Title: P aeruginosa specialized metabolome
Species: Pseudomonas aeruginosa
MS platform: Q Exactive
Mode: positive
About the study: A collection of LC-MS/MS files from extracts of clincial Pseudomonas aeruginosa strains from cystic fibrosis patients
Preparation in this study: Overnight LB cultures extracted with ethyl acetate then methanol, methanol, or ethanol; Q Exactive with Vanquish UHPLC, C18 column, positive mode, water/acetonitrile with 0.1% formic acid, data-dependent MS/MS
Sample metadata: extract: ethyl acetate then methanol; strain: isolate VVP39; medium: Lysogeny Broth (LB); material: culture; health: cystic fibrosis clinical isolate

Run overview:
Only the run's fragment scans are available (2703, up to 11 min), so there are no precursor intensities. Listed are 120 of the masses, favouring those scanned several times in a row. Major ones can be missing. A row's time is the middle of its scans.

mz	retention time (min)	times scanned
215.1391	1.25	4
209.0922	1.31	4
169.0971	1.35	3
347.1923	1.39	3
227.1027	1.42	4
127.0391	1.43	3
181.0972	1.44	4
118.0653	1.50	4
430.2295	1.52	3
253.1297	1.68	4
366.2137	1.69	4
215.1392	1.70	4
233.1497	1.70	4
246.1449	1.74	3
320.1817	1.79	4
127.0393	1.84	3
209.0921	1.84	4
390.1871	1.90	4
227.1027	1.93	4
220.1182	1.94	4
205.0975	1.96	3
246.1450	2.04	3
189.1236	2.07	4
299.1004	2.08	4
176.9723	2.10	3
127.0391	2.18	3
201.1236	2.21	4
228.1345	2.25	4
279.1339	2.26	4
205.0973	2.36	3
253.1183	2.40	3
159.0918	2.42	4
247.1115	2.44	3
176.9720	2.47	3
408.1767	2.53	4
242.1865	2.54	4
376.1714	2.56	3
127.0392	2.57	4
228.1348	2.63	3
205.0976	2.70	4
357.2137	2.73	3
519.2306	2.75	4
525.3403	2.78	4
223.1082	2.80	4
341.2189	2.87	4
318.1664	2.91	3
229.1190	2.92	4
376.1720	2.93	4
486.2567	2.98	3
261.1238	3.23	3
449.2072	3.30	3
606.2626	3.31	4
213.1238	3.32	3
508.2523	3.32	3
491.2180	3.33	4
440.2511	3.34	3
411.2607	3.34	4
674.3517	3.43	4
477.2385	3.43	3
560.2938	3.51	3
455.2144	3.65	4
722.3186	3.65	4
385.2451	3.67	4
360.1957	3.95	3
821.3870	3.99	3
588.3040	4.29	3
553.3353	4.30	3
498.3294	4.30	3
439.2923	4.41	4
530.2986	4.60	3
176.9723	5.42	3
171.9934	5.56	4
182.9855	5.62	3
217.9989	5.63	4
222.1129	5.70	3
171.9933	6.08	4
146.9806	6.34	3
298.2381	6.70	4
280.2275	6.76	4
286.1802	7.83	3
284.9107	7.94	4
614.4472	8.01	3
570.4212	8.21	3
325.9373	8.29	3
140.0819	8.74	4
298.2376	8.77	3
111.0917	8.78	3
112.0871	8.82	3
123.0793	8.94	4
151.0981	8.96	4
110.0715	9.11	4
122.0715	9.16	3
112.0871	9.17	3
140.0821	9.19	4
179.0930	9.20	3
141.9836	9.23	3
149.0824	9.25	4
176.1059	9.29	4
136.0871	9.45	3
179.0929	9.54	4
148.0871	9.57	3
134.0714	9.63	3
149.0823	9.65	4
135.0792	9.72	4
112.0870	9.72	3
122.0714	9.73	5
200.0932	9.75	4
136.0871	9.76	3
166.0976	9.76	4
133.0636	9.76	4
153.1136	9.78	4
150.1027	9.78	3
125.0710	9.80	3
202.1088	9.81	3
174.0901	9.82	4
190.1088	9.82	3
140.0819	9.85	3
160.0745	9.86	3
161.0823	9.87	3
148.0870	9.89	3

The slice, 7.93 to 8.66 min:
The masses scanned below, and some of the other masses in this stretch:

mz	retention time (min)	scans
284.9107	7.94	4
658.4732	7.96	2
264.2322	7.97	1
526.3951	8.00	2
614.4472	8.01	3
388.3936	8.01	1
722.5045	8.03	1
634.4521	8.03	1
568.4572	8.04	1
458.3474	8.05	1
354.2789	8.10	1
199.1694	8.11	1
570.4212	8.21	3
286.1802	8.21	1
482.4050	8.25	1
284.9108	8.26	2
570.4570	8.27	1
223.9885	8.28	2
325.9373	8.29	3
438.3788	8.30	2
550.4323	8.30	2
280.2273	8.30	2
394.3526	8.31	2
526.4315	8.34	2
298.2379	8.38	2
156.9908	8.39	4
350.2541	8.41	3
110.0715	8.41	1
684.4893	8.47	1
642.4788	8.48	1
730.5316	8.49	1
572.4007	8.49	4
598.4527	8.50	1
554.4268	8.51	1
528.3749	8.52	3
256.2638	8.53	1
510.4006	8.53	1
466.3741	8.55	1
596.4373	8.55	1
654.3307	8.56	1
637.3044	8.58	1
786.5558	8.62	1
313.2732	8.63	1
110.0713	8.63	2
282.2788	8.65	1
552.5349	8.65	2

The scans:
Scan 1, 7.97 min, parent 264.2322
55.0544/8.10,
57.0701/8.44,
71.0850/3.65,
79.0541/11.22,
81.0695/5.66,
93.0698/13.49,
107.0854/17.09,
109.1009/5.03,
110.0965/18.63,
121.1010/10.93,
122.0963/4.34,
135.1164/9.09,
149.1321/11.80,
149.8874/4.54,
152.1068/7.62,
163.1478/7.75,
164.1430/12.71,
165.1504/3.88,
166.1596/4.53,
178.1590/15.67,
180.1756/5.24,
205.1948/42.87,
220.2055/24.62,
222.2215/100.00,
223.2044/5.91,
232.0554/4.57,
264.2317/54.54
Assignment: The ion is C17H30NO+.
Annotated peaks: 55.0544 = C4H7+; 57.0701 = C4H9+; 79.0541 = C6H7+; 81.0695 = C6H9+; 93.0698 = C7H9+; 107.0854 = C8H11+; 109.1009 = C8H13+; 110.0965 = C7H12N+; 121.1010 = C9H13+; 122.0963 = C8H12N+; 135.1164 = C10H15+; 149.1321 = C11H17+; 152.1068 = C9H14NO+; 163.1478 = C12H19+; 164.1430 = C11H18N+; 166.1596 = C11H20N+; 178.1590 = C12H20N+; 180.1756 = C12H22N+; 205.1948 = C15H25+; 220.2055 = C15H26N+; 222.2215 = C15H28N+; 264.2317 = precursor

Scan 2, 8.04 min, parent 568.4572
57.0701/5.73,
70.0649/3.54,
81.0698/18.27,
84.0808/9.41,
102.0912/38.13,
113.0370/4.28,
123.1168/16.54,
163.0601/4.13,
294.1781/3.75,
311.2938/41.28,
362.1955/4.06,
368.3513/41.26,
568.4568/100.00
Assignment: Likely formula C33H61NO6 ([M+H]+, ion C33H62NO6+). Class: Fatty Acyls.
Chance of each structure for C33H61NO6 [M+H]+: CCCCCCCCCCCCCCCCCC(=O)OCCN1C(C)(C)CC(OC(=O)CCC(=O)O)CC1(C)C (in silico) (0.22); other (0.78)
Annotated peaks: 57.0701 = C4H9+; 70.0649 = C4H8N+; 81.0698 = C6H9+; 84.0808 = C5H10N+; 102.0912 = C5H12NO+; 123.1168 = C9H15+; 163.0601 = C6H11O5+; 311.2938 = C20H39O2+; 368.3513 = C23H46NO2+; 568.4568 = precursor

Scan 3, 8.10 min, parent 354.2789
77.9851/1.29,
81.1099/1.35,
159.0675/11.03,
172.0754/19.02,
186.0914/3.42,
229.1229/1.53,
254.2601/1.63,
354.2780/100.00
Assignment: Likely formula C24H35NO ([M+H]+, ion C24H36NO+). Class: Quinolines and derivatives.
Chance of each structure for C24H35NO [M+H]+: CCCCCCCCC=CCCCCCc1cc(=O)c2ccccc2[nH]1 (in silico) (0.12); other (0.88)
Annotated peaks: 159.0675 = C10H9NO+•; 172.0754 = C11H10NO+; 186.0914 = C12H12NO+; 354.2780 = precursor

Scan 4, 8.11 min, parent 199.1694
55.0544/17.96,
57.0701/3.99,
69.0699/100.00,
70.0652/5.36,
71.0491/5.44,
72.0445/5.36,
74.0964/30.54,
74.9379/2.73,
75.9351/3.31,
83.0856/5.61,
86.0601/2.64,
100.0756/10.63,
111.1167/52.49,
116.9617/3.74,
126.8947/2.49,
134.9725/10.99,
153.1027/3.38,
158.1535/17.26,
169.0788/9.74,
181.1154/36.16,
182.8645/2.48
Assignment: Likely formula C12H22O2 ([M+H]+, ion C12H23O2+).
Annotated peaks: 55.0544 = C4H7+; 69.0699 = C5H9+; 71.0491 = C4H7O+; 83.0856 = C6H11+; 111.1167 = C8H15+

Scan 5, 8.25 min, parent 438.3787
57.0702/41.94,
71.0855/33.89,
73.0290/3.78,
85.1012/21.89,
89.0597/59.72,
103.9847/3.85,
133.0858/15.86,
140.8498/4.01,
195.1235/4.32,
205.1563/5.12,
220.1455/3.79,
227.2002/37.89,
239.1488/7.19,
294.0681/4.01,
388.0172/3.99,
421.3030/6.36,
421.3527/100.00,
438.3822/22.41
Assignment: Likely formula C23H48O6 ([M+NH4]+, ion C23H52NO6+). Class: Organooxygen compounds.
Annotated peaks: 57.0702 = C4H9+; 71.0855 = C5H11+; 85.1012 = C6H13+; 195.1235 = C8H19O5+; 227.2002 = C14H27O2+; 239.1488 = C10H23O6+; 421.3527 = C23H49O6+; 438.3822 = precursor

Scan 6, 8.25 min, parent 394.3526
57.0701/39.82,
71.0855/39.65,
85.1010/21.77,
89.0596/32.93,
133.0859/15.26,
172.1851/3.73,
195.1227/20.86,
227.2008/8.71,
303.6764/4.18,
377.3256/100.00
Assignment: Likely formula C21H44O5 ([M+NH4]+, ion C21H48NO5+). Class: Organooxygen compounds.
Chance of each structure for C21H44O5 [M+NH4]+: 2-[2-[2-(2-tridecoxyethoxy)ethoxy]ethoxy]ethanol, CCCCCCCCCCCCCOCCOCCOCCOCCO (0.49); 2-[2-[2-[2-(11-methyldodecoxy)ethoxy]ethoxy]ethoxy]ethanol, CC(C)CCCCCCCCCCOCCOCCOCCOCCO (0.06); other (0.45)
Annotated peaks: 57.0701 = C4H9+; 71.0855 = C5H11+; 85.1010 = C6H13+; 195.1227 = C8H19O5+; 377.3256 = C21H45O5+

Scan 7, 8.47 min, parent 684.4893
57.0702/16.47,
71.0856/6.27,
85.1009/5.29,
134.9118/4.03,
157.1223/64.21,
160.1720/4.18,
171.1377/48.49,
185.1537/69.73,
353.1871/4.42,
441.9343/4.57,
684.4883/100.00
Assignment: Formula candidates: C34H70NO12+, score 0.51. If C34H70NO12+: fragment formulas: 185.1537 C11H21O2+, 171.1377 C10H19O2+, 157.1223 C9H17O2+, 85.1009 C6H13+, 71.0856 C5H11+, 57.0702 C4H9+. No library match.

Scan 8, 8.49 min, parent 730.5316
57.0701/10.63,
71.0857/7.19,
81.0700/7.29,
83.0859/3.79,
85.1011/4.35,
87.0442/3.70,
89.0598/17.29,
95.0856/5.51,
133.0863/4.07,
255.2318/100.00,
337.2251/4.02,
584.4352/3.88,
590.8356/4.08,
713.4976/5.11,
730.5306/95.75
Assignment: Likely CCCCCCCCCCCCCC(=O)OCCOCCOCCOCCOCCOCCOCCOCCOCCOCCOCCO or a close isomer (C36H72O13, [M+NH4]+).
Annotated peaks: 57.0701 = C4H9+; 71.0857 = C5H11+; 81.0700 = C6H9+; 85.1011 = C6H13+; 89.0598 = C4H9O2+; 95.0856 = C7H11+; 133.0863 = C6H13O3+; 255.2318 = C16H31O2+; 730.5306 = precursor

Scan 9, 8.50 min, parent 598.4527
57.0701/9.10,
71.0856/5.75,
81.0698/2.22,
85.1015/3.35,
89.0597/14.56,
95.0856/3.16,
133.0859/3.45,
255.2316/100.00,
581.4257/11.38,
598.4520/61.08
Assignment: Likely CCCCCCCCCCCCCC(=O)OCCOCCOCCOCCOCCOCCOCCOCCO or a close isomer (C30H60O10, [M+NH4]+). Class: Fatty Acyls.
Annotated peaks: 57.0701 = C4H9+; 71.0856 = C5H11+; 89.0597 = C4H9O2+; 255.2316 = C16H31O2+; 581.4257 = C30H61O10+; 598.4520 = precursor

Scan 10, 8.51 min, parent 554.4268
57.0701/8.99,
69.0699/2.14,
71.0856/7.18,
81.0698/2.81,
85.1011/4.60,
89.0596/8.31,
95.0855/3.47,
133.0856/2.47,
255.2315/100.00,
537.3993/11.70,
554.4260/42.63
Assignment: Tentatively CCCCCCCCCCCCCC(=O)OCCOCCOCCOCCOCCOCCOCCO or a related isomer (C28H56O9, [M+NH4]+). Class: Fatty Acyls.
Annotated peaks: 57.0701 = C4H9+; 71.0856 = C5H11+; 85.1011 = C6H13+; 89.0596 = C4H9O2+; 255.2315 = C16H31O2+; 537.3993 = C28H57O9+; 554.4260 = precursor

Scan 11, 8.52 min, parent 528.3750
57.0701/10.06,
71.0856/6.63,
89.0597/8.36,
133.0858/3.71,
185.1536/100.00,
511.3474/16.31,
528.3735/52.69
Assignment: Tentatively CCCCCCCCC(=O)OCCOCCOCCOCCOCCOCCOCCOCCO (C25H50O10, [M+NH4]+). Class: Fatty Acyls.
Chance of each structure for C25H50O10 [M+NH4]+: CCCCCCCCC(=O)OCCOCCOCCOCCOCCOCCOCCOCCO (0.66); other (0.34)
Annotated peaks: 57.0701 = C4H9+; 71.0856 = C5H11+; 89.0597 = C4H9O2+; 185.1536 = C11H21O2+; 511.3474 = C25H51O10+; 528.3735 = precursor

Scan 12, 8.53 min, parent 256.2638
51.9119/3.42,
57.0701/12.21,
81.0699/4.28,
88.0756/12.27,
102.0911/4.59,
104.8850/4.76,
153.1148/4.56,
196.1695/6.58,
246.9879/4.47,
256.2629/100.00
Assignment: Likely formula C16H33NO ([M+H]+, ion C16H34NO+).
Annotated peaks: 57.0701 = C4H9+; 81.0699 = C6H9+; 88.0756 = C4H10NO+; 102.0911 = C5H12NO+; 256.2629 = precursor

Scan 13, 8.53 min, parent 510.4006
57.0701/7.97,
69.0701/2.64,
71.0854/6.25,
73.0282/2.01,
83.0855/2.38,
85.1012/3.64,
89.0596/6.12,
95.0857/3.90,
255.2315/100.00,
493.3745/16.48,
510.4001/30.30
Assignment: Tentatively CCCCCCCCCCCCCC(=O)OCCOCCOCCOCCOCCOCCO or a related isomer (C26H52O8, [M+NH4]+). Class: Fatty Acyls.
Annotated peaks: 57.0701 = C4H9+; 71.0854 = C5H11+; 89.0596 = C4H9O2+; 255.2315 = C16H31O2+; 493.3745 = C26H53O8+; 510.4001 = precursor

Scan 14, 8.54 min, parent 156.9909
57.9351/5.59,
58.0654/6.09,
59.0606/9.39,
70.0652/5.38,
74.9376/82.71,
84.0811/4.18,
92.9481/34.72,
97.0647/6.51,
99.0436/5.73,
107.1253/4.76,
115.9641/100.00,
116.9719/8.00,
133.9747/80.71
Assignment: Reads as inorganic or metal-containing ion.

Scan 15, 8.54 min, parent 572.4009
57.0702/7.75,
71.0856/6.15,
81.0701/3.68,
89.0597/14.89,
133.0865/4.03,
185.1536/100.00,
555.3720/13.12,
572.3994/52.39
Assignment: Likely CCCCCCCCC(=O)OCCOCCOCCOCCOCCOCCOCCOCCOCCO (C27H54O11, [M+NH4]+). Class: Fatty Acyls.
Chance of each structure for C27H54O11 [M+NH4]+: CCCCCCCCC(=O)OCCOCCOCCOCCOCCOCCOCCOCCOCCO (0.71); other (0.29)
Annotated peaks: 57.0702 = C4H9+ (piece *CCCC); 71.0856 = C5H11+ (piece *CCCCC); 89.0597 = C4H9O2+ (piece *CCOCCO); 133.0865 = C6H13O3+ (piece *CCOCCOCCO); 185.1536 = C11H21O2+ (piece *CCOC(=O)CCCCCCCC); 555.3720 = C27H55O11+; 572.3994 = precursor

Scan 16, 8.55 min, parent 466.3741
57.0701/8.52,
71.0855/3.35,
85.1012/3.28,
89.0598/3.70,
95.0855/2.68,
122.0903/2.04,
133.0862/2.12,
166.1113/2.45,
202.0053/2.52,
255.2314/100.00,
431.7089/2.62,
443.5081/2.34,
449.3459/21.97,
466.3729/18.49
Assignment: Tentatively CCCCCCCCCCCCCC(=O)OCCOCCOCCOCCOCCO or a related isomer (C24H48O7, [M+NH4]+). Class: Fatty Acyls.
Annotated peaks: 57.0701 = C4H9+; 255.2314 = C16H31O2+; 449.3459 = C24H49O7+; 466.3729 = precursor

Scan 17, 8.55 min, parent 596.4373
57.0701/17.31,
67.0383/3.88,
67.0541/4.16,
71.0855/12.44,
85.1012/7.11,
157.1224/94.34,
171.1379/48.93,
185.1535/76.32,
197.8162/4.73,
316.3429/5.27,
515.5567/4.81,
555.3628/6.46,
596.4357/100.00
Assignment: Likely CCCCCCCCC(=O)OCCOCCOCCOCCOCCOCCOCCOC(=O)CCCCCC (C30H58O10, [M+NH4]+). Class: Glycerolipids.
Chance of each structure for C30H58O10 [M+NH4]+: CCCCCCCCC(=O)OCCOCCOCCOCCOCCOCCOCCOC(=O)CCCCCC (0.75); other (0.25)
Annotated peaks: 57.0701 = C4H9+ (piece *CCCC); 67.0541 = C5H7+; 71.0855 = C5H11+ (piece *CCCCC); 85.1012 = C6H13+ (piece *CCCCCC); 157.1224 = C9H17O2+; 171.1379 = C10H19O2+ (piece *COC(=O)CCCCCCCC); 185.1535 = C11H21O2+ (piece *CCOC(=O)CCCCCCCC); 596.4357 = precursor

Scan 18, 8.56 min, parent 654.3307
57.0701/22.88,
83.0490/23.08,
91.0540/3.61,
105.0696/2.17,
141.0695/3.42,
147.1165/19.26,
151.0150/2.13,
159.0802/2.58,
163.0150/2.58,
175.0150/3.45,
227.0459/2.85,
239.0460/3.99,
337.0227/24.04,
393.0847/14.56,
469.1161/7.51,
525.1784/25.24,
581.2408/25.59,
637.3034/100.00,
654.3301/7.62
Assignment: Tentatively CC(C)(C)c1ccc(OP2(=O)OCC3(CO2)COP(=O)(Oc2ccc(C(C)(C)C)cc2C(C)(C)C)OC3)c(C(C)(C)C)c1 (C33H50O8P2, [M+NH4]+).
Chance of each structure for C33H50O8P2 [M+NH4]+: CC(C)(C)c1ccc(OP2(=O)OCC3(CO2)COP(=O)(Oc2ccc(C(C)(C)C)cc2C(C)(C)C)OC3)c(C(C)(C)C)c1 (0.64); other (0.36)
Annotated peaks: 57.0701 = C4H9+; 83.0490 = C5H7O+; 147.1165 = C11H15+; 337.0227 = C11H15O8P2+; 393.0847 = C15H23O8P2+; 469.1161 = C21H27O8P2+; 525.1784 = C25H35O8P2+; 581.2408 = C29H43O8P2+; 637.3034 = C33H51O8P2+; 654.3301 = precursor

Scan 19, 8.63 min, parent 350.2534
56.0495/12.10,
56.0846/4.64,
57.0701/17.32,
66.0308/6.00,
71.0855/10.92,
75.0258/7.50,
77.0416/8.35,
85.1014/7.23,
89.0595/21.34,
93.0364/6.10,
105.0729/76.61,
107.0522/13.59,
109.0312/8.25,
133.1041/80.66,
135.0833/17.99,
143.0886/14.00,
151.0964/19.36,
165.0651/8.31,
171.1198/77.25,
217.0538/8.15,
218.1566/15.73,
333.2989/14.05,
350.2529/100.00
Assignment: Fragments with one fitting formula: 89.0595 C4H9O2+, 85.1014 C6H13+, 71.0855 C5H11+, 57.0701 C4H9+, 56.0495 C3H6N+. No formula scored well. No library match.

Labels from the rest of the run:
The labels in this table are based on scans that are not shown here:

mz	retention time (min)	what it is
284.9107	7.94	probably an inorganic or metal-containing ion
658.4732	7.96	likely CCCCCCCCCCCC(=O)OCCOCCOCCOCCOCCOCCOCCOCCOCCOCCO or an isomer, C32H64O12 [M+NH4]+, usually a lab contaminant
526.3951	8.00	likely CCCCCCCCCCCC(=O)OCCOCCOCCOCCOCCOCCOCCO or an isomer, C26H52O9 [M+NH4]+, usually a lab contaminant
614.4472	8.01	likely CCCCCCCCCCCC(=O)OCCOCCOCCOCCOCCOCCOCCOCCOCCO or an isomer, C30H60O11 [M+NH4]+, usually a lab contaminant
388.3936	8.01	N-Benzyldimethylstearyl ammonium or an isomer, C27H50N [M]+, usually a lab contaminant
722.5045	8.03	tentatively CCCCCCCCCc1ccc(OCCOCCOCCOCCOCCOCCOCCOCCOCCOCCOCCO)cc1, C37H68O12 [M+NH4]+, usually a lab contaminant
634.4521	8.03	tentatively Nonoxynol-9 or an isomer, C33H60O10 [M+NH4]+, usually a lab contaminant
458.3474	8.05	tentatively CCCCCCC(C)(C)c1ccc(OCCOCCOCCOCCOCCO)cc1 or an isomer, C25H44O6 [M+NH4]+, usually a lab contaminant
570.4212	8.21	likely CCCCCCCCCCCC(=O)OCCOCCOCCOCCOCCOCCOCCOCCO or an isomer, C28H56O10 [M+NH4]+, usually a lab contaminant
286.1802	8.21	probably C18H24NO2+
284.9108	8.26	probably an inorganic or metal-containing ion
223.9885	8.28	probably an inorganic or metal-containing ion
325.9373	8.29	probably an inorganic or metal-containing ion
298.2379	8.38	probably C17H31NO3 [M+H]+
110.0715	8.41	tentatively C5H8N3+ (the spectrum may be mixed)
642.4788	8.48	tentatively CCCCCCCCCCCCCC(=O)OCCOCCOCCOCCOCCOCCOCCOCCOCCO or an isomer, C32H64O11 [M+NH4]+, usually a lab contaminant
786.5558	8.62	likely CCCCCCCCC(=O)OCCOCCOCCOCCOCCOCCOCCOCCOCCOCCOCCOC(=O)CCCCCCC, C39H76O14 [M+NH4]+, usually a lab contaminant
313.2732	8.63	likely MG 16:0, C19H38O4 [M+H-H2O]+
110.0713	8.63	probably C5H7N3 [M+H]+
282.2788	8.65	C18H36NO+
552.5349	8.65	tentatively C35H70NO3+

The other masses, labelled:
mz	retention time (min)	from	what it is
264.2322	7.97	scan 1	C17H30NO+
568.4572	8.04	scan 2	probably C33H61NO6 [M+H]+
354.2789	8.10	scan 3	probably C24H35NO [M+H]+
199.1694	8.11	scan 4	probably C12H22O2 [M+H]+
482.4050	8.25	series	likely a PEG-type polymer or detergent, one of a series 44.026 Da apart in neutral mass
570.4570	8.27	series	likely a PEG-type polymer or detergent, one of a series 44.026 Da apart in neutral mass
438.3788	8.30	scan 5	probably C23H48O6 [M+NH4]+, in a PEG-type series, so probably a contaminant
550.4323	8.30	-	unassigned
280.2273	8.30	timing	probably [M+H-H2O]+ of the molecule that gives 298.2379 (C17H31NO3)
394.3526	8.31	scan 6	probably C21H44O5 [M+NH4]+, in a PEG-type series, so probably a contaminant
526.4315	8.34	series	likely a PEG-type polymer or detergent, one of a series 44.026 Da apart in neutral mass
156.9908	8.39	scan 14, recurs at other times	probably an inorganic or metal-containing ion (perhaps background, or a peak's tail)
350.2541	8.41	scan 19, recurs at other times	unassigned (perhaps background, or a peak's tail)
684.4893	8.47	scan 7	unassigned
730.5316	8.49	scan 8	likely CCCCCCCCCCCCCC(=O)OCCOCCOCCOCCOCCOCCOCCOCCOCCOCCOCCO or an isomer, C36H72O13 [M+NH4]+, usually a lab contaminant
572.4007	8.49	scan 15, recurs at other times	likely CCCCCCCCC(=O)OCCOCCOCCOCCOCCOCCOCCOCCOCCO, C27H54O11 [M+NH4]+, usually a lab contaminant (perhaps background, or a peak's tail)
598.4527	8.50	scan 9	likely CCCCCCCCCCCCCC(=O)OCCOCCOCCOCCOCCOCCOCCOCCO or an isomer, C30H60O10 [M+NH4]+, usually a lab contaminant
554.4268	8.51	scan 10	tentatively CCCCCCCCCCCCCC(=O)OCCOCCOCCOCCOCCOCCOCCO or an isomer, C28H56O9 [M+NH4]+, usually a lab contaminant
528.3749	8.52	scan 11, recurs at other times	tentatively CCCCCCCCC(=O)OCCOCCOCCOCCOCCOCCOCCOCCO, C25H50O10 [M+NH4]+, usually a lab contaminant (perhaps background, or a peak's tail)
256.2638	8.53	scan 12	probably C16H33NO [M+H]+
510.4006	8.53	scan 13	tentatively CCCCCCCCCCCCCC(=O)OCCOCCOCCOCCOCCOCCO or an isomer, C26H52O8 [M+NH4]+, usually a lab contaminant
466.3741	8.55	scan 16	tentatively CCCCCCCCCCCCCC(=O)OCCOCCOCCOCCOCCO or an isomer, C24H48O7 [M+NH4]+, usually a lab contaminant
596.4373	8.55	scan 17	likely CCCCCCCCC(=O)OCCOCCOCCOCCOCCOCCOCCOC(=O)CCCCCC, C30H58O10 [M+NH4]+, usually a lab contaminant
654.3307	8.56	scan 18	tentatively CC(C)(C)c1ccc(OP2(=O)OCC3(CO2)COP(=O)(Oc2ccc(C(C)(C)C)cc2C(C)(C)C)OC3)c(C(C)(C)C)c1, C33H50O8P2 [M+NH4]+, usually a lab contaminant
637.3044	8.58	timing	probably [M+H]+ of the molecule that gives 654.3307 (C33H50O8P2), usually a lab contaminant

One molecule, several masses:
- At 8.38 min, 2 masses probably come from one molecule, C17H31NO3: 298.2379 [M+H]+ and 280.2273 [M+H-H2O]+.
- At 8.56 min, 2 masses probably come from one molecule, tentatively CC(C)(C)c1ccc(OP2(=O)OCC3(CO2)COP(=O)(Oc2ccc(C(C)(C)C)cc2C(C)(C)C)OC3)c(C(C)(C)C)c1 (C33H50O8P2), usually a lab contaminant: 654.3307 [M+NH4]+ and 637.3044 [M+H]+.